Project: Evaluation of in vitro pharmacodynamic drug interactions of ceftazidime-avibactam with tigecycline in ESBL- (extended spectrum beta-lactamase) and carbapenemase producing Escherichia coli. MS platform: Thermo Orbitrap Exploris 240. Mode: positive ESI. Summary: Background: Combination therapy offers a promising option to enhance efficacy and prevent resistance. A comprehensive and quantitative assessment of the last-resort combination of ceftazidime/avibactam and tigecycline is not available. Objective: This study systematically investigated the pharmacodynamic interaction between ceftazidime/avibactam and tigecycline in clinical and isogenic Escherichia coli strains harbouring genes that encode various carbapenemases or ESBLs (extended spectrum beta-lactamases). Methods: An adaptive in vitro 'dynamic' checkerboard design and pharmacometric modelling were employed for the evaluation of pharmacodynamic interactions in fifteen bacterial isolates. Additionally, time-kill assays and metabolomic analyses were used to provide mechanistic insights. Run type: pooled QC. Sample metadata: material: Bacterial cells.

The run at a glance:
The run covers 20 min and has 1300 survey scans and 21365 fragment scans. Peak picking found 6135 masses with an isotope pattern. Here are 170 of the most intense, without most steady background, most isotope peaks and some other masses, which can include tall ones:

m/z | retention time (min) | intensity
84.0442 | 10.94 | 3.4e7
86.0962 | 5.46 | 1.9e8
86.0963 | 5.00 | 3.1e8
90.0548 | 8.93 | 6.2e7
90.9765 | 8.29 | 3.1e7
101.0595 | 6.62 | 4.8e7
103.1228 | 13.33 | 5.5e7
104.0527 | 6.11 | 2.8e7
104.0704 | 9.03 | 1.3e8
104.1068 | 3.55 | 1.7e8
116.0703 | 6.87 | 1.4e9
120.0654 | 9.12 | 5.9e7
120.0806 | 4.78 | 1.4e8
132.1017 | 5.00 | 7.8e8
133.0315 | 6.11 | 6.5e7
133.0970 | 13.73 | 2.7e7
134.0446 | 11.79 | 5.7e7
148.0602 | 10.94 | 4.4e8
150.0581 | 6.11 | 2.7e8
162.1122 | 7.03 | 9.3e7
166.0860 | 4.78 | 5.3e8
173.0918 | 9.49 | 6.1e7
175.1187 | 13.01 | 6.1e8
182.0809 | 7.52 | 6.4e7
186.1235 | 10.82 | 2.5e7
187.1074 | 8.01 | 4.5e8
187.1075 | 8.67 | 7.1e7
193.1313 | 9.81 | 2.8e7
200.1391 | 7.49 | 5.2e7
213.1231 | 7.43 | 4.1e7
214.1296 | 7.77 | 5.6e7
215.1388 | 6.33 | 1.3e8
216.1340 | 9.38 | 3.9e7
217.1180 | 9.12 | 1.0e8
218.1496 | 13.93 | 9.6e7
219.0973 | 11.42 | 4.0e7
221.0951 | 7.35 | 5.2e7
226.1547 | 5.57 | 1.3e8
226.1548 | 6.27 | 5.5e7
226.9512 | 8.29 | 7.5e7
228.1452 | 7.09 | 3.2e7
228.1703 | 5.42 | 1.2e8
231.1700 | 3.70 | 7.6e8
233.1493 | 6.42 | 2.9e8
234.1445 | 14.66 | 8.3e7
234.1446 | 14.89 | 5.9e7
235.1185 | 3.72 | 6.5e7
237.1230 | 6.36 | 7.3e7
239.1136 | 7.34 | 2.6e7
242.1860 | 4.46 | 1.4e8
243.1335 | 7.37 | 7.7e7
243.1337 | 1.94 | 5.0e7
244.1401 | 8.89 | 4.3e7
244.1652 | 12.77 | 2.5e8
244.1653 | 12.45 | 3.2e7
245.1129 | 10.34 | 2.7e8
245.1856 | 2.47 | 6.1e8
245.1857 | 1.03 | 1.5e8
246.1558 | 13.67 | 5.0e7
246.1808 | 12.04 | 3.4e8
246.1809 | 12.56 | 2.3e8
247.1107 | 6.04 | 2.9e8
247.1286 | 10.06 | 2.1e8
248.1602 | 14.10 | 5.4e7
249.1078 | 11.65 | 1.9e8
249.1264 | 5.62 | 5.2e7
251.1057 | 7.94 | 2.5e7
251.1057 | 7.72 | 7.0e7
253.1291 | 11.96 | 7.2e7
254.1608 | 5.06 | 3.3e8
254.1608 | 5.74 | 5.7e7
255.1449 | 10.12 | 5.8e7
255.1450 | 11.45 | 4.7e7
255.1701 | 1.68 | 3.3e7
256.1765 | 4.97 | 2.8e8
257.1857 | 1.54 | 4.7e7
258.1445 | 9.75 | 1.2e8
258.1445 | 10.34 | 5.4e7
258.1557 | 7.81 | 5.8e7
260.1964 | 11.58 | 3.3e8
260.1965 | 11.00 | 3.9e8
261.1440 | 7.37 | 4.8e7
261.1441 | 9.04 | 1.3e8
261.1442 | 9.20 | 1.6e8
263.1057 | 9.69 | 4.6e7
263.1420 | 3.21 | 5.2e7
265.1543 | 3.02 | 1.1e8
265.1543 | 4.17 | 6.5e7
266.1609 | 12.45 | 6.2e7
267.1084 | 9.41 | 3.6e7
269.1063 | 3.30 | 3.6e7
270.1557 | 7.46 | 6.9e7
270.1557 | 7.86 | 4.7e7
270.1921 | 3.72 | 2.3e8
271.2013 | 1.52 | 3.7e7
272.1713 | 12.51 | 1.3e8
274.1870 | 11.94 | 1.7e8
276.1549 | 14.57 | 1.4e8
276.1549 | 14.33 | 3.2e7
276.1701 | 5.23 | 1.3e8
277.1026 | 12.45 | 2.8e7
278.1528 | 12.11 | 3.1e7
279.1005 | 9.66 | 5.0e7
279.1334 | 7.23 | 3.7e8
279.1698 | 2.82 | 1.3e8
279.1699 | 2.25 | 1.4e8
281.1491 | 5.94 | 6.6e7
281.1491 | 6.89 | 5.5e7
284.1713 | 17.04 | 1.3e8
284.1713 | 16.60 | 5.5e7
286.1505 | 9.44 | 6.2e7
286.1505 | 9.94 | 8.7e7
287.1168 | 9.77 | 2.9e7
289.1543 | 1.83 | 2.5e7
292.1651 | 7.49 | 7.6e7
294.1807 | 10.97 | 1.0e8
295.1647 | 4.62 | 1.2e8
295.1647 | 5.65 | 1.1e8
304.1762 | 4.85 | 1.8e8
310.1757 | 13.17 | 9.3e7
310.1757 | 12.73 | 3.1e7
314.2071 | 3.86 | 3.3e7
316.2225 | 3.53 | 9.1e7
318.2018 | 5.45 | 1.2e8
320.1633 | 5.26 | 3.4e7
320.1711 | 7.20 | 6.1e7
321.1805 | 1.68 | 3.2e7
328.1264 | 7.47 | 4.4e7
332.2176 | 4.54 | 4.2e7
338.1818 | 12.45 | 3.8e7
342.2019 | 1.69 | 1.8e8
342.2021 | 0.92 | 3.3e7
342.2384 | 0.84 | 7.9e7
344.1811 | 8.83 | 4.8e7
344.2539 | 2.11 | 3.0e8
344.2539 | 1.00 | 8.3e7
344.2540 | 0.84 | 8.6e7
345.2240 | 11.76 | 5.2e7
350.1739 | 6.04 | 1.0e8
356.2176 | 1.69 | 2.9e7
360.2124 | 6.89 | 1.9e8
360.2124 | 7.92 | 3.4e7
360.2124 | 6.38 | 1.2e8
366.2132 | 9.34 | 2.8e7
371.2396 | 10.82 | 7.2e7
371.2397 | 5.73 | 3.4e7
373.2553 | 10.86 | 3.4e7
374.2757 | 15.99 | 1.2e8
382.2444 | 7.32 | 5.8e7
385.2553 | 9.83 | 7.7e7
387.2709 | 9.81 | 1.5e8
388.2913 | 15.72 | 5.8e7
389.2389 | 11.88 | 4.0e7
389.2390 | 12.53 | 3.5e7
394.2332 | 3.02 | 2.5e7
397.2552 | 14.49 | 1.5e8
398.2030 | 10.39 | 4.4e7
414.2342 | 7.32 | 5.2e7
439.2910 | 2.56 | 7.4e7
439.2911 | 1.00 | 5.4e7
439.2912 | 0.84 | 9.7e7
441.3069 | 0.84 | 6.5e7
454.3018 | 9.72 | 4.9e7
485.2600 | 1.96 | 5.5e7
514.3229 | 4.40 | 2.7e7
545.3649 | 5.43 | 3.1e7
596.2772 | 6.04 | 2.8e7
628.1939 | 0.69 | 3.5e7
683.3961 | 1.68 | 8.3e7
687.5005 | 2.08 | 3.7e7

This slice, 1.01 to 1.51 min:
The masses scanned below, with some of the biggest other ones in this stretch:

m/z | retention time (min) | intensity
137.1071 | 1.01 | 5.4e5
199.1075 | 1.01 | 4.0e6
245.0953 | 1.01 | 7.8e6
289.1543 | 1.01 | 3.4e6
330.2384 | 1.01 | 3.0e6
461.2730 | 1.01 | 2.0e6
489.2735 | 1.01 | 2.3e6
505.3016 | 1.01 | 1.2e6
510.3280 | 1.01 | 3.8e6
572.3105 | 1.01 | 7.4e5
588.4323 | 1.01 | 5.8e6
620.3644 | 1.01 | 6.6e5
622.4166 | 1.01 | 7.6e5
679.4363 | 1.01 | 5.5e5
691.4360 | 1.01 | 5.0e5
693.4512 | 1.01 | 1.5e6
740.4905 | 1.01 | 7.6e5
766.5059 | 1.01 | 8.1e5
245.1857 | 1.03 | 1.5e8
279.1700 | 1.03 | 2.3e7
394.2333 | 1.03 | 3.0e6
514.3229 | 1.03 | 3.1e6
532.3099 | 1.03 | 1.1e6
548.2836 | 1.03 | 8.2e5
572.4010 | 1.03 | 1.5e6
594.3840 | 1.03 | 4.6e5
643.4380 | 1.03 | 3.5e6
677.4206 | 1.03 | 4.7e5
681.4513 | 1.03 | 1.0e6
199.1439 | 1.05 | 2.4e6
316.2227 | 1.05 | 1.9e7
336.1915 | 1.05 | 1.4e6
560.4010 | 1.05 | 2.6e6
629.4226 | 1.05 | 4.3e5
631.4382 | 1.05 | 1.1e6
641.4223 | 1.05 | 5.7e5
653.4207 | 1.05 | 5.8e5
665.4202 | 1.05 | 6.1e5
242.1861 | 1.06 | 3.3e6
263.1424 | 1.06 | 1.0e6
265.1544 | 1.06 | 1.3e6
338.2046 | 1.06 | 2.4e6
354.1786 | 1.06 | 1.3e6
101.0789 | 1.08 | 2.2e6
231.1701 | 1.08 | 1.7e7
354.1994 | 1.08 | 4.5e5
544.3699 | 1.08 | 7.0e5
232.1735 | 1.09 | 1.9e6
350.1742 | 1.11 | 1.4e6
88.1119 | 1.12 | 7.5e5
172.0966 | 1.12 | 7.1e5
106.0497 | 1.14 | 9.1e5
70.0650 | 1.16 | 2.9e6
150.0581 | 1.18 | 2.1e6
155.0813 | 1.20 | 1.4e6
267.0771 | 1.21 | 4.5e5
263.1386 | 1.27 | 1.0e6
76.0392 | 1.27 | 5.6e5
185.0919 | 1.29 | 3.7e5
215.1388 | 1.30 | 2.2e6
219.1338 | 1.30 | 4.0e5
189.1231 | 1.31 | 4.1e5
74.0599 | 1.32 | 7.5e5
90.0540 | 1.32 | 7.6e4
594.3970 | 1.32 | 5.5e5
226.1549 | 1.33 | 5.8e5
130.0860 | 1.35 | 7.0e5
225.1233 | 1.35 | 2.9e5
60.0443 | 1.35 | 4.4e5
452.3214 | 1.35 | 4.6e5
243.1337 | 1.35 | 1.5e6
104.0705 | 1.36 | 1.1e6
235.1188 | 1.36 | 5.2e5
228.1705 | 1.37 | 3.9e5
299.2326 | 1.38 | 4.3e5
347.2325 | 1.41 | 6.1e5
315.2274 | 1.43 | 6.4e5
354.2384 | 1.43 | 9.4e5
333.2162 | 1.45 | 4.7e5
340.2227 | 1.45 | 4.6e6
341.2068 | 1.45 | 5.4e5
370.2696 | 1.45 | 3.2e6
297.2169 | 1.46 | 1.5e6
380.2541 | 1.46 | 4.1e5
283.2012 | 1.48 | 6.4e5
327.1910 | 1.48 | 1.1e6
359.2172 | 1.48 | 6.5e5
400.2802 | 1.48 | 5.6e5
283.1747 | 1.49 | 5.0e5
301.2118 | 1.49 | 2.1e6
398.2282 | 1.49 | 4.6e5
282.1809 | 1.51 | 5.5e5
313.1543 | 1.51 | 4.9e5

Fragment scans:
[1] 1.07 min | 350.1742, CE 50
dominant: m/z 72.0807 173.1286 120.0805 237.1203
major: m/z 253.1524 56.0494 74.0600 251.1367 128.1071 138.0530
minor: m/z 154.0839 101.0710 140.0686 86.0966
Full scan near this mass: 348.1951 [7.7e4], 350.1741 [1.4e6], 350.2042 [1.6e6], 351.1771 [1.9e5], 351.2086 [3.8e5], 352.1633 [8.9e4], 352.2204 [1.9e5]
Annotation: Ion C14H28N3O5S+, likely [M+H]+ of C14H27N3O5S; structure open. A better scan would help confirm this. The spectrum may be mixed.
Structure candidates for C14H27N3O5S [M+H]+, most likely first: Thr-Val-Met, CSCCC(NC(=O)C(NC(=O)C(N)C(C)O)C(C)C)C(=O)O: 0.43 | none of these: 0.57
Peaks: 56.0494: C3H6N+ | 72.0807: C4H10N+ | 74.0600: C3H8NO+ | 86.0966: C5H12N+ | 101.0710: C4H9N2O+ | 120.0805: C8H10N+ | 128.1071: C7H14NO+ | 173.1286: C8H17N2O2+

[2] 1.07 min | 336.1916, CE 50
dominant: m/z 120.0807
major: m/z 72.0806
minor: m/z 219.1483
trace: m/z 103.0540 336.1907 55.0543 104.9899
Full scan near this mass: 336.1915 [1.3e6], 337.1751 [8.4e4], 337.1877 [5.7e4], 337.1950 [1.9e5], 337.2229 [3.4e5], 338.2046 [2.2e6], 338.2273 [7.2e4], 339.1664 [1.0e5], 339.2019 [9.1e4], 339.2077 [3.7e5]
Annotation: Ion C17H26N3O4+, likely [M+H]+ of C17H25N3O4; structure open.
Peaks: 72.0806: C4H10N+ | 103.0540: C8H7+ | 120.0807: C8H10N+ | 219.1483: C13H19N2O+ | 336.1907: C17H26N3O4+ (precursor)

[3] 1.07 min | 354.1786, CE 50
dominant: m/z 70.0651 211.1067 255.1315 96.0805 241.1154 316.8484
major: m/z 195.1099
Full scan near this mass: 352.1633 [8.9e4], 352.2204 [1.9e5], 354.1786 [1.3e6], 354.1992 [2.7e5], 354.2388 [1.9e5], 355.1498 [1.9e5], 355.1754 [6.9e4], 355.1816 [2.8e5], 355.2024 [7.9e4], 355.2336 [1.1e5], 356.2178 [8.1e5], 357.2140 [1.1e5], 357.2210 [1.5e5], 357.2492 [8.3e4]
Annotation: Ion formula C15H29KN3O4+; adduct and structure open. Another ion of the same compound would help confirm this.

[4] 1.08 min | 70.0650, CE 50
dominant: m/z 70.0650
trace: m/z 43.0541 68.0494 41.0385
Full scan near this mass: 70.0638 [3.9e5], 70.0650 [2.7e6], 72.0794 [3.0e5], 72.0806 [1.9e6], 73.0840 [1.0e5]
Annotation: Ion formula C4H8N+; adduct and structure open.
Peaks: 41.0385: C3H5+ loss of CH3N | 43.0541: C3H7+ loss of HCN | 70.0650: C4H8N+ (precursor)

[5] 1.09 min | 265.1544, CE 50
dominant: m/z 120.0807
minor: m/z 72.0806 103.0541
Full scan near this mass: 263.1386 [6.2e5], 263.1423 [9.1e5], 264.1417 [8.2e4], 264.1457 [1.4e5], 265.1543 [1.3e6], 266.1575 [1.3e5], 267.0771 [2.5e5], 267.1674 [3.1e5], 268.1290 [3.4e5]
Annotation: [M+H]+ of C14H20N2O3; probably Phenylalanylvaline, CC(C)C(NC(=O)C(N)Cc1ccccc1)C(=O)O or a near isomer.
Peaks: 72.0806: C4H10N+ | 103.0541: C8H7+ | 120.0807: C8H10N+

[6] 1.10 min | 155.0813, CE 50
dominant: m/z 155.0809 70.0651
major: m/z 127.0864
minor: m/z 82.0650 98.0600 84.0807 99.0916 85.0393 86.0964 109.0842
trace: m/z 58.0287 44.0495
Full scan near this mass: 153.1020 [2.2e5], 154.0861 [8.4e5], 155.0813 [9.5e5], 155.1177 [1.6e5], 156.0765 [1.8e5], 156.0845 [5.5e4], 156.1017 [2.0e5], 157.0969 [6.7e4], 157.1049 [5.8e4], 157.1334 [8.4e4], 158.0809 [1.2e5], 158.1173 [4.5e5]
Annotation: Ion formula C7H11N2O2+; adduct and structure open. Class: Carboxylic acids and derivatives.
Peaks: 44.0495: C2H6N+ | 58.0287: C2H4NO+ loss of C5H7NO | 70.0651: C4H8N+ loss of C3H3NO2 | 82.0650: C5H8N+ loss of C2H3NO2 | 84.0807: C5H10N+ loss of C2HNO2 | 85.0393: C3H5N2O+ loss of C4H6O | 98.0600: C5H8NO+ loss of C2H3NO | 99.0916: C5H11N2+ loss of C2O2 | 127.0864: C6H11N2O+ loss of CO | 155.0809: C7H11N2O2+ (precursor)

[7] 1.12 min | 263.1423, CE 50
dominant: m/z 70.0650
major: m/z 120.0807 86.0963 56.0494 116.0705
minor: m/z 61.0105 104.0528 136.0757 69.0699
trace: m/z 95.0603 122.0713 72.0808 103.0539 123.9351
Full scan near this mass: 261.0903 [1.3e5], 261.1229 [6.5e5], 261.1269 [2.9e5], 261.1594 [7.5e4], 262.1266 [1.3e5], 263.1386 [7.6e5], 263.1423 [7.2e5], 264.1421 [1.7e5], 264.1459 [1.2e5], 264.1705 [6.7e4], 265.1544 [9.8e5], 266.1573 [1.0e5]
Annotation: Ion C11H23N2O3S+, likely [M+H]+ of C11H22N2O3S; structure open.
Structure candidates for C11H22N2O3S [M+H]+, most likely first: methionylisoleucine, CCC(C)C(NC(=O)C(N)CCSC)C(=O)O: 0.42 | none of these: 0.58
Peaks: 56.0494: C3H6N+ | 61.0105: C2H5S+ | 69.0699: C5H9+ | 70.0650: C4H8N+ | 86.0963: C5H12N+ | 95.0603: C5H7N2+ | 104.0528: C4H10NS+ | 116.0705: C5H10NO2+ | 120.0807: C8H10N+ | 136.0757: C8H10NO+

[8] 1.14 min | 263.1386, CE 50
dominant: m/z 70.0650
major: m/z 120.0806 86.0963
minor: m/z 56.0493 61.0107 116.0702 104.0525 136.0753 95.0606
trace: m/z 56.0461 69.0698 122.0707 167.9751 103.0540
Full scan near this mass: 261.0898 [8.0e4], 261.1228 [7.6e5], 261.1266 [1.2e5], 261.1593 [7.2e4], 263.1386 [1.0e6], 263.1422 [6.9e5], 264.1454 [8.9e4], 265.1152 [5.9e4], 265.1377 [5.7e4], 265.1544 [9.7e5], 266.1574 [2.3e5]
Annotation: Tentatively Prolylyphenylalanine, O=C(O)C(Cc1ccccc1)NC(=O)C1CCCN1 or a related isomer (C14H18N2O3, [M+H]+).
Structure candidates for C14H18N2O3 [M+H]+, most likely first: Prolylyphenylalanine, O=C(O)C(Cc1ccccc1)NC(=O)C1CCCN1: 0.33 | none of these: 0.67
Peaks: 56.0493: C3H6N+ | 69.0698: C5H9+ | 70.0650: C4H8N+ | 86.0963: C5H12N+ | 95.0606: C5H7N2+ | 116.0702: C5H10NO2+ | 120.0806: C8H10N+ | 136.0753: C8H10NO+

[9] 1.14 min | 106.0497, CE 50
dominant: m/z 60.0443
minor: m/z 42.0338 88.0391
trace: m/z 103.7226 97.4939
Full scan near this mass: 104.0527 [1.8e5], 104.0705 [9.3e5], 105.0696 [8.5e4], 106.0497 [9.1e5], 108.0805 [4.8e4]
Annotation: Tentatively SERINE, NC(CO)C(=O)O or a related isomer (C3H7NO3, [M+H]+).
Structure candidates for C3H7NO3 [M+H]+, most likely first: SERINE, NC(CO)C(=O)O: 0.42 | none of these: 0.58
Peaks: 42.0338: C2H4N+ loss of CH2O2 + H2O | 60.0443: C2H6NO+ loss of CH2O2 | 88.0391: C3H6NO2+ loss of H2O

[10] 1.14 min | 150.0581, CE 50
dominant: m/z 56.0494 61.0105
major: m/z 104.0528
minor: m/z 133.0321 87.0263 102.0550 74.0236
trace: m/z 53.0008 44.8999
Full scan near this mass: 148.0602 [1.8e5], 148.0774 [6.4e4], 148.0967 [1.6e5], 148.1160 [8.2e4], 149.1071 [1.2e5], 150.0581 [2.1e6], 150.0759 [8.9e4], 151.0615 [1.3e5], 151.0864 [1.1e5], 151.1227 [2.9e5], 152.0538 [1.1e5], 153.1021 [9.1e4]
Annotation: [M+H]+, C5H11NO2S, CSCCC(N)C(=O)O, Methionine [level 2].
Peaks: 56.0494: C3H6N+ loss of C2H6O2S | 61.0105: C2H5S+ loss of C3H7NO2 | 74.0236: C2H4NO2+ loss of C3H8S | 87.0263: C4H7S+ loss of CH5NO2 | 102.0550: C4H8NO2+ loss of CH4S | 104.0528: C4H10NS+ loss of CH2O2 | 133.0321: C5H9O2S+ loss of NH3

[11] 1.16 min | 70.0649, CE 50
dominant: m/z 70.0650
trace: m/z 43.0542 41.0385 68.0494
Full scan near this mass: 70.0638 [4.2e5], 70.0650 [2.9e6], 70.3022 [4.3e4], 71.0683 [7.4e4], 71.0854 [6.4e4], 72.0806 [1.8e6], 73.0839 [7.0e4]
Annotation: Ion formula C4H8N+; adduct and structure open.
Peaks: 41.0385: C3H5+ loss of CH3N | 43.0542: C3H7+ loss of HCN | 70.0650: C4H8N+ (precursor)

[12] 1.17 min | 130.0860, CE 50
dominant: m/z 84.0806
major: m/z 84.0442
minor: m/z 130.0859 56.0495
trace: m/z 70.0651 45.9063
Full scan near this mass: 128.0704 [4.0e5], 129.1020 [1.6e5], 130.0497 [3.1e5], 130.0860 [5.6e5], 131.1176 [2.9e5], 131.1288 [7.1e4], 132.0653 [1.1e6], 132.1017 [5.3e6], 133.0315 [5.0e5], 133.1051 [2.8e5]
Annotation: Ion formula C6H12NO2+; adduct and structure open. Class: Carboxylic acids and derivatives.
Peaks: 56.0495: C3H6N+ loss of C3H6O2 | 84.0442: C4H6NO+ loss of C2H6O | 84.0806: C5H10N+ loss of CH2O2 | 130.0859: C6H12NO2+ (precursor)

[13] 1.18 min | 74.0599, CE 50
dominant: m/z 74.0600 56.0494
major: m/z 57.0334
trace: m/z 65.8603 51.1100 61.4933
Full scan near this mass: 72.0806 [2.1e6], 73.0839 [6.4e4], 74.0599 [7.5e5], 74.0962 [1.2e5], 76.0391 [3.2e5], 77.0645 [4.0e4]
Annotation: Ion C3H8NO+, likely [M+H]+ of C3H7NO; structure open.
Structure candidates for C3H7NO [M+H]+, most likely first: Aminoacetone, CC(=O)CN: 0.39 | Propanamide, CCC(N)=O: 0.09 | 2-aminoprop-2-en-1-ol, C=C(N)CO: 0.03 | none of these: 0.49
Peaks: 56.0494: C3H6N+ loss of H2O | 57.0334: C3H5O+ loss of NH3 | 74.0600: C3H8NO+ (precursor)

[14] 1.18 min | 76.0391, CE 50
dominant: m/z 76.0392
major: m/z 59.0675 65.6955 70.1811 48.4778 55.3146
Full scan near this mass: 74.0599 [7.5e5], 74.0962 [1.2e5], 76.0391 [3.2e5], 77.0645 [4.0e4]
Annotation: Ion formula probably C2H6NO2+. A better scan would help confirm this. Much of the strong signal is not assigned to this ion.

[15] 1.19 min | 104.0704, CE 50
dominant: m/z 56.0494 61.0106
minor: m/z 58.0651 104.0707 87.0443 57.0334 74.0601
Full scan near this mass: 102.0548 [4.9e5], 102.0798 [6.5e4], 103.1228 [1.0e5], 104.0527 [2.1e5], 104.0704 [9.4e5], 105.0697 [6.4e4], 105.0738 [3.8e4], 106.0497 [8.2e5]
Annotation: Ion C4H10NO2+, likely [M+H]+ of C4H9NO2; structure open.
Structure candidates for C4H9NO2 [M+H]+, most likely first: (3-aminooxetan-3-yl)methanol, NC1(CO)COC1: 0.11 | none of these: 0.89
Peaks: 56.0494: C3H6N+ loss of CH4O2 | 57.0334: C3H5O+ loss of CH5NO | 58.0651: C3H8N+ loss of CH2O2 | 74.0601: C3H8NO+ loss of CH2O | 87.0443: C4H7O2+ loss of NH3 | 104.0707: C4H10NO2+ (precursor)

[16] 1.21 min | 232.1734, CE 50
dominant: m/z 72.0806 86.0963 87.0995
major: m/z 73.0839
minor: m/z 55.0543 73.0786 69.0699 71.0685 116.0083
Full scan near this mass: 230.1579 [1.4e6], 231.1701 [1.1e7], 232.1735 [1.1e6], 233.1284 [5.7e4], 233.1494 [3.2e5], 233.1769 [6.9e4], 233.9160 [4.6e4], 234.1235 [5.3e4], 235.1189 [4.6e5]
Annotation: Tentatively ValylIsoleucine, CCC(C)C(NC(=O)C(N)C(C)C)C(=O)O or a related isomer (C11H22N2O3, [M+H]+). The selected precursor is its M+1 isotope peak.

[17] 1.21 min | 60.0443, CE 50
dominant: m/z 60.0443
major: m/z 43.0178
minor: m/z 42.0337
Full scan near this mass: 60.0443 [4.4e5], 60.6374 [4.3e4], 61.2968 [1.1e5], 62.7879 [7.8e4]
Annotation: Likely Acetamide, CC(N)=O (C2H5NO, [M+H]+).
Structure candidates for C2H5NO [M+H]+, most likely first: Acetamide, CC(N)=O: 0.81 | none of these: 0.19
Peaks: 42.0337: C2H4N+ loss of H2O | 43.0178: C2H3O+ loss of NH3 | 60.0443: C2H6NO+ (precursor)

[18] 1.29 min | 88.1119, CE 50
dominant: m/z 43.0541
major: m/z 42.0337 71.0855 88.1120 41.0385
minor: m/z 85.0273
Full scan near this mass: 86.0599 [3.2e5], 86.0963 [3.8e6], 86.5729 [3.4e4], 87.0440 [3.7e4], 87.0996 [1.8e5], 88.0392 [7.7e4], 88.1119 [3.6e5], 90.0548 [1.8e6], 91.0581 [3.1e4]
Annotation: Ion formula C5H14N+; adduct and structure open. Class: Organonitrogen compounds.
Peaks: 41.0385: C3H5+ | 43.0541: C3H7+ loss of C2H7N | 71.0855: C5H11+ loss of NH3 | 88.1120: C5H14N+ (precursor)

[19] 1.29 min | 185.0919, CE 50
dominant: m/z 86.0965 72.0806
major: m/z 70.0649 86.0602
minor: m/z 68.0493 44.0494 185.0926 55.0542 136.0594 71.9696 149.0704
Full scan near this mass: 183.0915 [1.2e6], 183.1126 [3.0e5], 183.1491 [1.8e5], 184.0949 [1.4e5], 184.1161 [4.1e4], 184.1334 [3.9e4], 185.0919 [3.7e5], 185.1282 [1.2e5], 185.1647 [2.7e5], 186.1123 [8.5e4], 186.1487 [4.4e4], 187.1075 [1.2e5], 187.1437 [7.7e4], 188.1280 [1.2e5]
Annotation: Ion formula C8H13N2O3+; adduct and structure open.
Peaks: 44.0494: C2H6N+ | 55.0542: C4H7+ | 68.0493: C4H6N+ | 70.0649: C4H8N+ | 72.0806: C4H10N+ | 86.0602: C4H8NO+ loss of C4H5NO2 | 86.0965: C5H12N+ loss of C3HNO3 | 149.0704: C8H9N2O+ loss of 2 H2O | 185.0926: C8H13N2O3+ (precursor)

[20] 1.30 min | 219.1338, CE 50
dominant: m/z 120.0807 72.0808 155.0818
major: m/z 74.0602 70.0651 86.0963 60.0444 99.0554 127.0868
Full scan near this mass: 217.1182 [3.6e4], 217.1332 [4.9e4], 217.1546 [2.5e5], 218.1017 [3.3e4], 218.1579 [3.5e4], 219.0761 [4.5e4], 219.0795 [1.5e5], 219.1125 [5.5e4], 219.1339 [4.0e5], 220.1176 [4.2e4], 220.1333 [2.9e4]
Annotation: Ion C9H19N2O4+, likely [M+H]+ of C9H18N2O4; structure open.
Peaks: 60.0444: C2H6NO+ | 70.0651: C4H8N+ | 72.0808: C4H10N+ | 74.0602: C3H8NO+ | 86.0963: C5H12N+ | 99.0554: C4H7N2O+ | 120.0807: C8H10N+ | 127.0868: C6H11N2O+ loss of C3H8O3 | 155.0818: C7H11N2O2+

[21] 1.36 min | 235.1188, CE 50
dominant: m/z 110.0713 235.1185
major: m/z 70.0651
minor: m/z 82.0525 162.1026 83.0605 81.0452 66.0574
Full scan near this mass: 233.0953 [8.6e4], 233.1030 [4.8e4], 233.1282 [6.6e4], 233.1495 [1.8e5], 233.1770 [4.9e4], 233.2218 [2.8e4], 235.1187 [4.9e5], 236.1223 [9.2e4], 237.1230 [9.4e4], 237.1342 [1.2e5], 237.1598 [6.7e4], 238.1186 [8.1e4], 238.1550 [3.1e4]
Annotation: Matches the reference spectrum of Cyclo(his-pro). Formula C11H14N4O2, ion [M+H]+, structure O=C1NC(Cc2cnc[nH]2)C(=O)N2CCCC12. A positional isomer or stereoisomer could give the same spectrum.
Peaks: 70.0651: C4H8N+ pyrrolinium (proline/pyrrolidine immonium) | 81.0452: C4H5N2+ from *Cc1cnc[nH]1 | 83.0605: C4H7N2+ from *Cc1cnc[nH]1 | 110.0713: C5H8N3+ histidine immonium | 162.1026: C9H12N3+ loss of C2H3NO2 | 235.1185: C11H15N4O2+ (precursor)

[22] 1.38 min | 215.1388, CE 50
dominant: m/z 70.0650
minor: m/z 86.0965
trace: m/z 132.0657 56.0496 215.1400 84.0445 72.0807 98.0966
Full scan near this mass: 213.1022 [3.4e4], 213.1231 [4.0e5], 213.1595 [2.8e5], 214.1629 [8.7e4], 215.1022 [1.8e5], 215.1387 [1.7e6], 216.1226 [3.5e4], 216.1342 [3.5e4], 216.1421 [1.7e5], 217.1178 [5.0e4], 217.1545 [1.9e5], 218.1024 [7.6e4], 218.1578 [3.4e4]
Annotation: Tentative: H-Pro-Val-OH (C10H18N2O3, [M+H]+), CC(C)C(NC(=O)C1CCCN1)C(=O)O, or a close isomer.
Peaks: 70.0650: C4H8N+ | 72.0807: C4H10N+ | 84.0445: C4H6NO+ | 86.0965: C5H12N+ | 215.1400: C10H19N2O3+ (precursor)

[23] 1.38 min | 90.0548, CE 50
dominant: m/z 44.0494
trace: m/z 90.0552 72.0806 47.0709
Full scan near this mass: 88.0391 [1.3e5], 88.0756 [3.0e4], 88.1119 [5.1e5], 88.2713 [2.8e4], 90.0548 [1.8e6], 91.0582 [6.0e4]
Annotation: Ion formula C3H8NO2+; adduct and structure open.
Structure candidates for C3H7NO2 [M+H]+, most likely first: Alanine, CC(N)C(=O)O: 0.05 | Sarcosine, CNCC(=O)O: 0.04 | beta-Alanine, NCCC(=O)O: 0.04 | none of these: 0.87
Peaks: 44.0494: C2H6N+ loss of CH2O2 | 90.0552: C3H8NO2+ (precursor)

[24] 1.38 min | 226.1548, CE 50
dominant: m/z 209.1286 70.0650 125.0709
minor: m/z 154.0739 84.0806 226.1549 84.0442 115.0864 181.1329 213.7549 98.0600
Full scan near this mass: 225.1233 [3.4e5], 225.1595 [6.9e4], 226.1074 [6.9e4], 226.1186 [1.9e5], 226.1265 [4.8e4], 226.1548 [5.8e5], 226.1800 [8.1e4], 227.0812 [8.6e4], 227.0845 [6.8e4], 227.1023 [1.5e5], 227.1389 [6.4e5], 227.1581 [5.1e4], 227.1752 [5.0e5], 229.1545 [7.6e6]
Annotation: Ion C11H20N3O2+, likely [M+H]+ of C11H19N3O2; structure open. Class: Carboxylic acids and derivatives.
Peaks: 70.0650: C4H8N+ | 84.0442: C4H6NO+ | 84.0806: C5H10N+ | 98.0600: C5H8NO+ | 115.0864: C5H11N2O+ | 125.0709: C6H9N2O+ | 154.0739: C7H10N2O2+• | 181.1329: C10H17N2O+ loss of CH3NO | 209.1286: C11H17N2O2+ loss of NH3 | 226.1549: C11H20N3O2+ (precursor)

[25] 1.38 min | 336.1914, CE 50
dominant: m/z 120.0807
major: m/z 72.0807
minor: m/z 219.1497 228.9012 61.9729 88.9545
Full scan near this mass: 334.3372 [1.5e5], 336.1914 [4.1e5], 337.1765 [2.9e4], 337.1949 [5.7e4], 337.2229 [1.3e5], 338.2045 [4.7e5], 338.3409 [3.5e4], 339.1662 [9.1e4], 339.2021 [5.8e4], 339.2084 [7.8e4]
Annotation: Ion C17H26N3O4+, likely [M+H]+ of C17H25N3O4; structure open.
Structure candidates for C17H25N3O4 [M+H]+, most likely first: Phe-Val-Ala, CC(NC(=O)C(NC(=O)C(N)Cc1ccccc1)C(C)C)C(=O)O: 0.12 | Val-Phe-Ala, CC(NC(=O)C(Cc1ccccc1)NC(=O)C(N)C(C)C)C(=O)O: 0.08 | none of these: 0.80
Peaks: 72.0807: C4H10N+ | 120.0807: C8H10N+ | 219.1497: C13H19N2O+

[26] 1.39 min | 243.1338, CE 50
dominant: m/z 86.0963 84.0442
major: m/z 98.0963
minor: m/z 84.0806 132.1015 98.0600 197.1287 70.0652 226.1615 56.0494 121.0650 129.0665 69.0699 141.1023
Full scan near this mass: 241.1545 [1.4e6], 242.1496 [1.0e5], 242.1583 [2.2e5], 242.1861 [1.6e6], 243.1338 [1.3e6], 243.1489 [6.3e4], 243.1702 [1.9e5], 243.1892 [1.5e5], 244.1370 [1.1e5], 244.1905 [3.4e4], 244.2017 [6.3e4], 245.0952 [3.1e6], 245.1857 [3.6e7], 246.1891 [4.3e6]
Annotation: Ion formula C11H19N2O4+; adduct and structure open.
Peaks: 56.0494: C3H6N+ | 69.0699: C5H9+ | 70.0652: C4H8N+ | 84.0442: C4H6NO+ | 84.0806: C5H10N+ | 86.0963: C5H12N+ | 98.0600: C5H8NO+ | 98.0963: C6H12N+ | 121.0650: C8H9O+ | 129.0665: C5H9N2O2+ | 132.1015: C6H14NO2+ | 141.1023: C7H13N2O+ | 197.1287: C10H17N2O2+ loss of CH2O2

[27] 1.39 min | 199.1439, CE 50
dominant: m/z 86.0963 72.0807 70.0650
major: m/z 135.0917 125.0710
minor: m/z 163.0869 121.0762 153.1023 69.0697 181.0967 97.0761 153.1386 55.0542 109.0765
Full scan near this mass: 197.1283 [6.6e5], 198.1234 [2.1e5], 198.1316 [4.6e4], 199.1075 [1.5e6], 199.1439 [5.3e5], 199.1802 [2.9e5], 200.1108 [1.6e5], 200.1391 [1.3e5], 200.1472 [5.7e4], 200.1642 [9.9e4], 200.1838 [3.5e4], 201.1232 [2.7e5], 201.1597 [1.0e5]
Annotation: Ion formula C10H19N2O2+; adduct and structure open.
Structure candidates for C10H18N2O2 [M+H]+, most likely first: 3,6-Diisopropylpiperazine-2,5-dione, CC(C)C1NC(=O)C(C(C)C)NC1=O: 0.22 | 3-propan-2-yl-6-propylpiperazine-2,5-dione, CCCC1NC(=O)C(C(C)C)NC1=O: 0.14 | none of these: 0.64
Peaks: 55.0542: C4H7+ | 69.0697: C5H9+ | 70.0650: C4H8N+ | 72.0807: C4H10N+ | 86.0963: C5H12N+ | 97.0761: C5H9N2+ | 109.0765: C6H9N2+ loss of C4H10O2 | 121.0762: C7H9N2+ | 125.0710: C6H9N2O+ loss of C4H10O | 135.0917: C8H11N2+ | 153.1023: C8H13N2O+ loss of C2H6O | 153.1386: C9H17N2+ loss of CH2O2

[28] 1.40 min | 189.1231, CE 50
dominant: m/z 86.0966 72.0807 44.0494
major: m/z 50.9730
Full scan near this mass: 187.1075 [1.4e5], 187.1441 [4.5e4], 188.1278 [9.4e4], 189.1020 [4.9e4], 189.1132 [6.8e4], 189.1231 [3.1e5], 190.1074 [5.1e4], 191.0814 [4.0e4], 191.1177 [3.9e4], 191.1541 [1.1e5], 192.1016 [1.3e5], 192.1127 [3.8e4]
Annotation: Ion C8H17N2O3+, likely [M+H]+ of C8H16N2O3; structure open.
Structure candidates for C8H16N2O3 [M+H]+, most likely first: Ala-Val, CC(N)C(=O)NC(C(=O)O)C(C)C: 0.15 | none of these: 0.85
Peaks: 44.0494: C2H6N+ | 72.0807: C4H10N+ | 86.0966: C5H12N+

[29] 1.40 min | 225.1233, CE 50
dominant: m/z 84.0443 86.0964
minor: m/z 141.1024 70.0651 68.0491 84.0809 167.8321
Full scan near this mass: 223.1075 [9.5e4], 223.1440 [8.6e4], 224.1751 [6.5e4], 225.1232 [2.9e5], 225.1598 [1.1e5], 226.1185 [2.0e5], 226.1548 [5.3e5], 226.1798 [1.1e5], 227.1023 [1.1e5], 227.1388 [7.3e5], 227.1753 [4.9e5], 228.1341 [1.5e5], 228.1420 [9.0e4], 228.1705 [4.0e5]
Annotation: Ion formula C11H17N2O3+; adduct and structure open.
Peaks: 68.0491: C4H6N+ | 70.0651: C4H8N+ | 84.0443: C4H6NO+ | 84.0809: C5H10N+ | 86.0964: C5H12N+ | 141.1024: C7H13N2O+ loss of C4H4O2

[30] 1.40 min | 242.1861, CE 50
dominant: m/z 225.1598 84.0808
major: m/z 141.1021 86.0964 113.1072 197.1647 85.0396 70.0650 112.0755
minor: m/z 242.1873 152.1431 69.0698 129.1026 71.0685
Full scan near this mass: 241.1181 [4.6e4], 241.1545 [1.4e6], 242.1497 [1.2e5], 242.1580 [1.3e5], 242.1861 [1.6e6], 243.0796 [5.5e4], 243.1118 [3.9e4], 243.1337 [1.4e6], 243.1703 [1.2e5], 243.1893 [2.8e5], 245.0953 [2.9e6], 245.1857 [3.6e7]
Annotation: Ion C12H24N3O2+, likely [M+H]+ of C12H23N3O2; structure open.
Structure candidates for C12H23N3O2 [M+H]+, most likely first: 3-(4-aminobutyl)-6-(2-methylpropyl)piperazine-2,5-dione, CC(C)CC1NC(=O)C(CCCCN)NC1=O: 0.34 | 3-(4-aminobutyl)-6-[(2S)-butan-2-yl]piperazine-2,5-dione, CCC(C)C1NC(=O)C(CCCCN)NC1=O (in silico): 0.12 | none of these: 0.54
Peaks: 69.0698: C5H9+ | 70.0650: C4H8N+ | 84.0808: C5H10N+ | 85.0396: C3H5N2O+ | 86.0964: C5H12N+ | 112.0755: C6H10NO+ | 113.1072: C6H13N2+ | 129.1026: C6H13N2O+ | 141.1021: C7H13N2O+ | 152.1431: C10H18N+ loss of C2H6N2O2 | 197.1647: C11H21N2O+ loss of CH3NO | 225.1598: C12H21N2O2+ loss of NH3 | 242.1873: C12H24N3O2+ (precursor)

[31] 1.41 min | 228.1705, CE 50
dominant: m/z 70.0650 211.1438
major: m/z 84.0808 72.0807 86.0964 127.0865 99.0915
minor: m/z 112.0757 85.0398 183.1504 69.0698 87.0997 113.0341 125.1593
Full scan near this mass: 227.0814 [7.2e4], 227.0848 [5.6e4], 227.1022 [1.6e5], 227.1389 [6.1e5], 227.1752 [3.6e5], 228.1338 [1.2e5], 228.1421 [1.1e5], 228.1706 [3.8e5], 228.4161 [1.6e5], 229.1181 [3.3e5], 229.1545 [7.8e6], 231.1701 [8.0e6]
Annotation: Ion formula C11H22N3O2+; adduct and structure open.
Structure candidates for C11H21N3O2 [M+H]+, most likely first: CC(C)CC1NC(=O)C(CCCN)NC1=O (in silico): 0.07 | 3-(4-aminobutyl)-6-propan-2-ylpiperazine-2,5-dione, CC(C)C1NC(=O)C(CCCCN)NC1=O (in silico): 0.04 | none of these: 0.89
Peaks: 69.0698: C5H9+ | 70.0650: C4H8N+ | 72.0807: C4H10N+ | 84.0808: C5H10N+ | 85.0398: C3H5N2O+ | 86.0964: C5H12N+ | 99.0915: C5H11N2+ | 112.0757: C6H10NO+ | 113.0341: C4H5N2O2+ | 127.0865: C6H11N2O+ | 211.1438: C11H19N2O2+ loss of NH3

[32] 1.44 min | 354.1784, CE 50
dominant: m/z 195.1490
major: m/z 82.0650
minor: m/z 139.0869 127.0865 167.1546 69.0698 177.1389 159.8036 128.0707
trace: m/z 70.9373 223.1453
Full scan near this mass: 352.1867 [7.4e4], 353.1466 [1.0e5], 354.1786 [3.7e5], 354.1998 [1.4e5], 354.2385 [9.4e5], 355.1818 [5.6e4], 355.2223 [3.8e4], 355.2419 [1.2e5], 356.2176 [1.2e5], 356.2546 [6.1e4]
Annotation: Ion C15H29KN3O4+, likely [M+K]+ of C15H29N3O4; structure open. Another ion of the same compound would help confirm this.
Peaks: 69.0698: C5H9+ | 82.0650: C5H8N+ | 127.0865: C6H11N2O+ | 128.0707: C6H10NO2+ | 139.0869: C7H11N2O+ | 167.1546: C10H19N2+ | 177.1389: C11H17N2+ | 195.1490: C11H19N2O+ | 223.1453: C12H24KO+

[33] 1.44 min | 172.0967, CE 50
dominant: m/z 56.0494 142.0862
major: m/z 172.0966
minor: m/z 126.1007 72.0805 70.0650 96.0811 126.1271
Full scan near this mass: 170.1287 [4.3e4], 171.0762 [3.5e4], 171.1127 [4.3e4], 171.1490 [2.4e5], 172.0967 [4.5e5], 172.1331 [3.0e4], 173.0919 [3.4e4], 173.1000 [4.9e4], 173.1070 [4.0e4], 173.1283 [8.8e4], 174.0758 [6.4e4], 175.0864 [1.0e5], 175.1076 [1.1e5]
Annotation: Ion formula C8H14NO3+; adduct and structure open.
Peaks: 56.0494: C3H6N+ | 70.0650: C4H8N+ | 72.0805: C4H10N+ | 96.0811: C6H10N+ loss of C2H4O3 | 142.0862: C7H12NO2+ loss of CH2O | 172.0966: C8H14NO3+ (precursor)

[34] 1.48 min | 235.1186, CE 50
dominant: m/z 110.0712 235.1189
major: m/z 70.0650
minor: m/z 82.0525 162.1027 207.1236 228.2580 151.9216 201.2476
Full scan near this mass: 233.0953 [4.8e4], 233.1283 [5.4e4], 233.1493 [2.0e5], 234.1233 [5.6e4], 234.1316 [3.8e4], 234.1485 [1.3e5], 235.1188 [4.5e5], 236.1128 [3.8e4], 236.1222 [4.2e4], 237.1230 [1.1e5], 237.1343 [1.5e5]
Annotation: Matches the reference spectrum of Cyclo(his-pro). Formula C11H14N4O2, ion [M+H]+, structure C(c1cnc[nH]1)C1NC(=O)C2CCCN2C1=O.
Peaks: 70.0650: C4H8N+ | 110.0712: C5H8N3+ | 162.1027: C9H12N3+ loss of C2H3NO2 | 207.1236: C10H15N4O+ loss of CO | 235.1189: C11H15N4O2+ (precursor)

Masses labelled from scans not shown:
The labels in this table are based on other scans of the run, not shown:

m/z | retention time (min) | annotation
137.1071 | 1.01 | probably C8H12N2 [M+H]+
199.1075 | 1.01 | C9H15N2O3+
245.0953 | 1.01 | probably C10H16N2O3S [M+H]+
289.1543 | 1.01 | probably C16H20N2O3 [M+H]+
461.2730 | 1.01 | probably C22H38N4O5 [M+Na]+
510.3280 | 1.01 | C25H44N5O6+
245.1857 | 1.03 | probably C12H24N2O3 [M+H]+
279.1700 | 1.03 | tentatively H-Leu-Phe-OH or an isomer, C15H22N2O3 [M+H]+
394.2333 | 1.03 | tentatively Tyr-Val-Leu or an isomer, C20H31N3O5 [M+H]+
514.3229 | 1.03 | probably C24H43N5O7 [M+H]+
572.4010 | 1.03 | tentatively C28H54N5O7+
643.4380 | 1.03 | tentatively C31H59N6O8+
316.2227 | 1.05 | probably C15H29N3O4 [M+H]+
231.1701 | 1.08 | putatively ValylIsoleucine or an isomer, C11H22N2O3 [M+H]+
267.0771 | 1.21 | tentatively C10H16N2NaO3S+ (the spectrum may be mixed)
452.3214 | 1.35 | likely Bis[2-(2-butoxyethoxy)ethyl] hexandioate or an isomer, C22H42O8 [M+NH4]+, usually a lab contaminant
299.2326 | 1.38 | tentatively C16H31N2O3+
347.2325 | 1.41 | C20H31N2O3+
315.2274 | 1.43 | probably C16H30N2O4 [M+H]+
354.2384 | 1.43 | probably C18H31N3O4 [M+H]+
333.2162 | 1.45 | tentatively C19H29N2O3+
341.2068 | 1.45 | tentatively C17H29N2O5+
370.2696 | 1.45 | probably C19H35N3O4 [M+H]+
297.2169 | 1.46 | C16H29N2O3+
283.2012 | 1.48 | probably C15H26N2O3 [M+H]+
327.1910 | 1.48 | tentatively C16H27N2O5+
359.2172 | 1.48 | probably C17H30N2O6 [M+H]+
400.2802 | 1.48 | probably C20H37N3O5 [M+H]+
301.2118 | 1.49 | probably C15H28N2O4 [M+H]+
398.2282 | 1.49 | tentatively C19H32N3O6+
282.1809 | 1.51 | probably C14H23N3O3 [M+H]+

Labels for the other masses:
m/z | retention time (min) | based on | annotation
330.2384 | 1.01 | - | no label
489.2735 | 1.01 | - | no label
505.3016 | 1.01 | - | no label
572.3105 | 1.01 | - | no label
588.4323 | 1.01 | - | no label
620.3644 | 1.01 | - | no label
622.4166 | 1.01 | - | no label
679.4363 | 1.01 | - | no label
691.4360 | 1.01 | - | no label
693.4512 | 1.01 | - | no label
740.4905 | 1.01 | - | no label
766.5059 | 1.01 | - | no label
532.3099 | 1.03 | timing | probably [M+Na]+ of the molecule that gives 510.3280 (C25H43N5O6)
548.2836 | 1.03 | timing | probably [M+K]+ of the molecule that gives 510.3280 (C25H43N5O6)
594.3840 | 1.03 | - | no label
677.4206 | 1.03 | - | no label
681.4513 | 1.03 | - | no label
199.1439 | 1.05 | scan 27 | C10H19N2O2+
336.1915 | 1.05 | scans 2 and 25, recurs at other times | probably C17H25N3O4 [M+H]+ (perhaps background, or a peak's tail)
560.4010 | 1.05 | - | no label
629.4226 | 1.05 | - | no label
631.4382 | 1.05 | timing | probably [2M+H]+ of the molecule that gives 316.2227 (C15H29N3O4)
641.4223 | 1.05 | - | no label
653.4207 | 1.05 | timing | probably [2M+Na]+ of the molecule that gives 316.2227 (C15H29N3O4)
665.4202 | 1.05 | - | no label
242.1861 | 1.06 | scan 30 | probably C12H23N3O2 [M+H]+
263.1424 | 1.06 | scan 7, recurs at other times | probably C11H22N2O3S [M+H]+ (perhaps background, or a peak's tail)
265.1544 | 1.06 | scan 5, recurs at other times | likely Phenylalanylvaline or an isomer, C14H20N2O3 [M+H]+ (perhaps background, or a peak's tail)
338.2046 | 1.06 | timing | probably [M+Na]+ of the molecule that gives 316.2227 (C15H29N3O4)
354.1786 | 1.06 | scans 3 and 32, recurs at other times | probably C15H29N3O4 [M+K]+ (perhaps background, or a peak's tail)
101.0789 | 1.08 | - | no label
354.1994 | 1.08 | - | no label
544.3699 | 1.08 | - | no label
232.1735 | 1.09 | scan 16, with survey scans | probably an isotope peak of 231.1701
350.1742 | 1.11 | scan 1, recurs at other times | probably C14H27N3O5S [M+H]+ (the spectrum may be mixed) (perhaps background, or a peak's tail)
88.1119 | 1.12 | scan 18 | C5H14N+
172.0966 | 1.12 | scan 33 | C8H14NO3+
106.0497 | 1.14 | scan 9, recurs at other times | tentatively SERINE or an isomer, C3H7NO3 [M+H]+ (perhaps background, or a peak's tail)
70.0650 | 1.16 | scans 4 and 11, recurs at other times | C4H8N+ (perhaps background, or a peak's tail)
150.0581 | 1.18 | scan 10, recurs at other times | putatively Methionine, C5H11NO2S [M+H]+ (perhaps background, or a peak's tail)
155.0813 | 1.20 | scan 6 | C7H11N2O2+
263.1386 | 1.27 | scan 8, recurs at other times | tentatively Prolylyphenylalanine or an isomer, C14H18N2O3 [M+H]+ (perhaps background, or a peak's tail)
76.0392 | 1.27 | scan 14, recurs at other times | tentatively C2H6NO2+ (the spectrum may be mixed) (perhaps background, or a peak's tail)
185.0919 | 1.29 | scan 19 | C8H13N2O3+
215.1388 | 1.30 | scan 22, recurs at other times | tentatively H-Pro-Val-OH or an isomer, C10H18N2O3 [M+H]+ (perhaps background, or a peak's tail)
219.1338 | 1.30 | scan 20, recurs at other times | probably C9H18N2O4 [M+H]+ (perhaps background, or a peak's tail)
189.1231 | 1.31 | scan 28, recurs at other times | probably C8H16N2O3 [M+H]+ (perhaps background, or a peak's tail)
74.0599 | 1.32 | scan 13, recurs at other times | probably C3H7NO [M+H]+ (perhaps background, or a peak's tail)
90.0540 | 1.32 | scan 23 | C3H8NO2+
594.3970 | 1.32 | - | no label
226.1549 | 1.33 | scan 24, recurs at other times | probably C11H19N3O2 [M+H]+ (perhaps background, or a peak's tail)
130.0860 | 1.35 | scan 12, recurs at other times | C6H12NO2+ (perhaps background, or a peak's tail)
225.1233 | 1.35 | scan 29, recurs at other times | C11H17N2O3+ (perhaps background, or a peak's tail)
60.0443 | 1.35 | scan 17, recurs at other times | likely Acetamide, C2H5NO [M+H]+ (perhaps background, or a peak's tail)
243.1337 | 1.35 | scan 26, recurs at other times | C11H19N2O4+ (perhaps background, or a peak's tail)
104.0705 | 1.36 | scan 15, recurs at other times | probably C4H9NO2 [M+H]+ (perhaps background, or a peak's tail)
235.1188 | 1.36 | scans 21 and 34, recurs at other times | putatively Cyclo(his-pro), C11H14N4O2 [M+H]+ (perhaps background, or a peak's tail)
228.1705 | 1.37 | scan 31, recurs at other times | C11H22N3O2+ (perhaps background, or a peak's tail)
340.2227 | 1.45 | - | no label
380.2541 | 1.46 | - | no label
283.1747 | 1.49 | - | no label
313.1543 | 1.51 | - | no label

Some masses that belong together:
- At 1.01 min, 3 masses probably come from one molecule, C25H43N5O6: 510.3280 [M+H]+, 532.3099 [M+Na]+ and 548.2836 [M+K]+.
- At 1.05 min, 4 masses probably come from one molecule, C15H29N3O4: 316.2227 [M+H]+, 338.2046 [M+Na]+, 631.4382 [2M+H]+ and 653.4207 [2M+Na]+.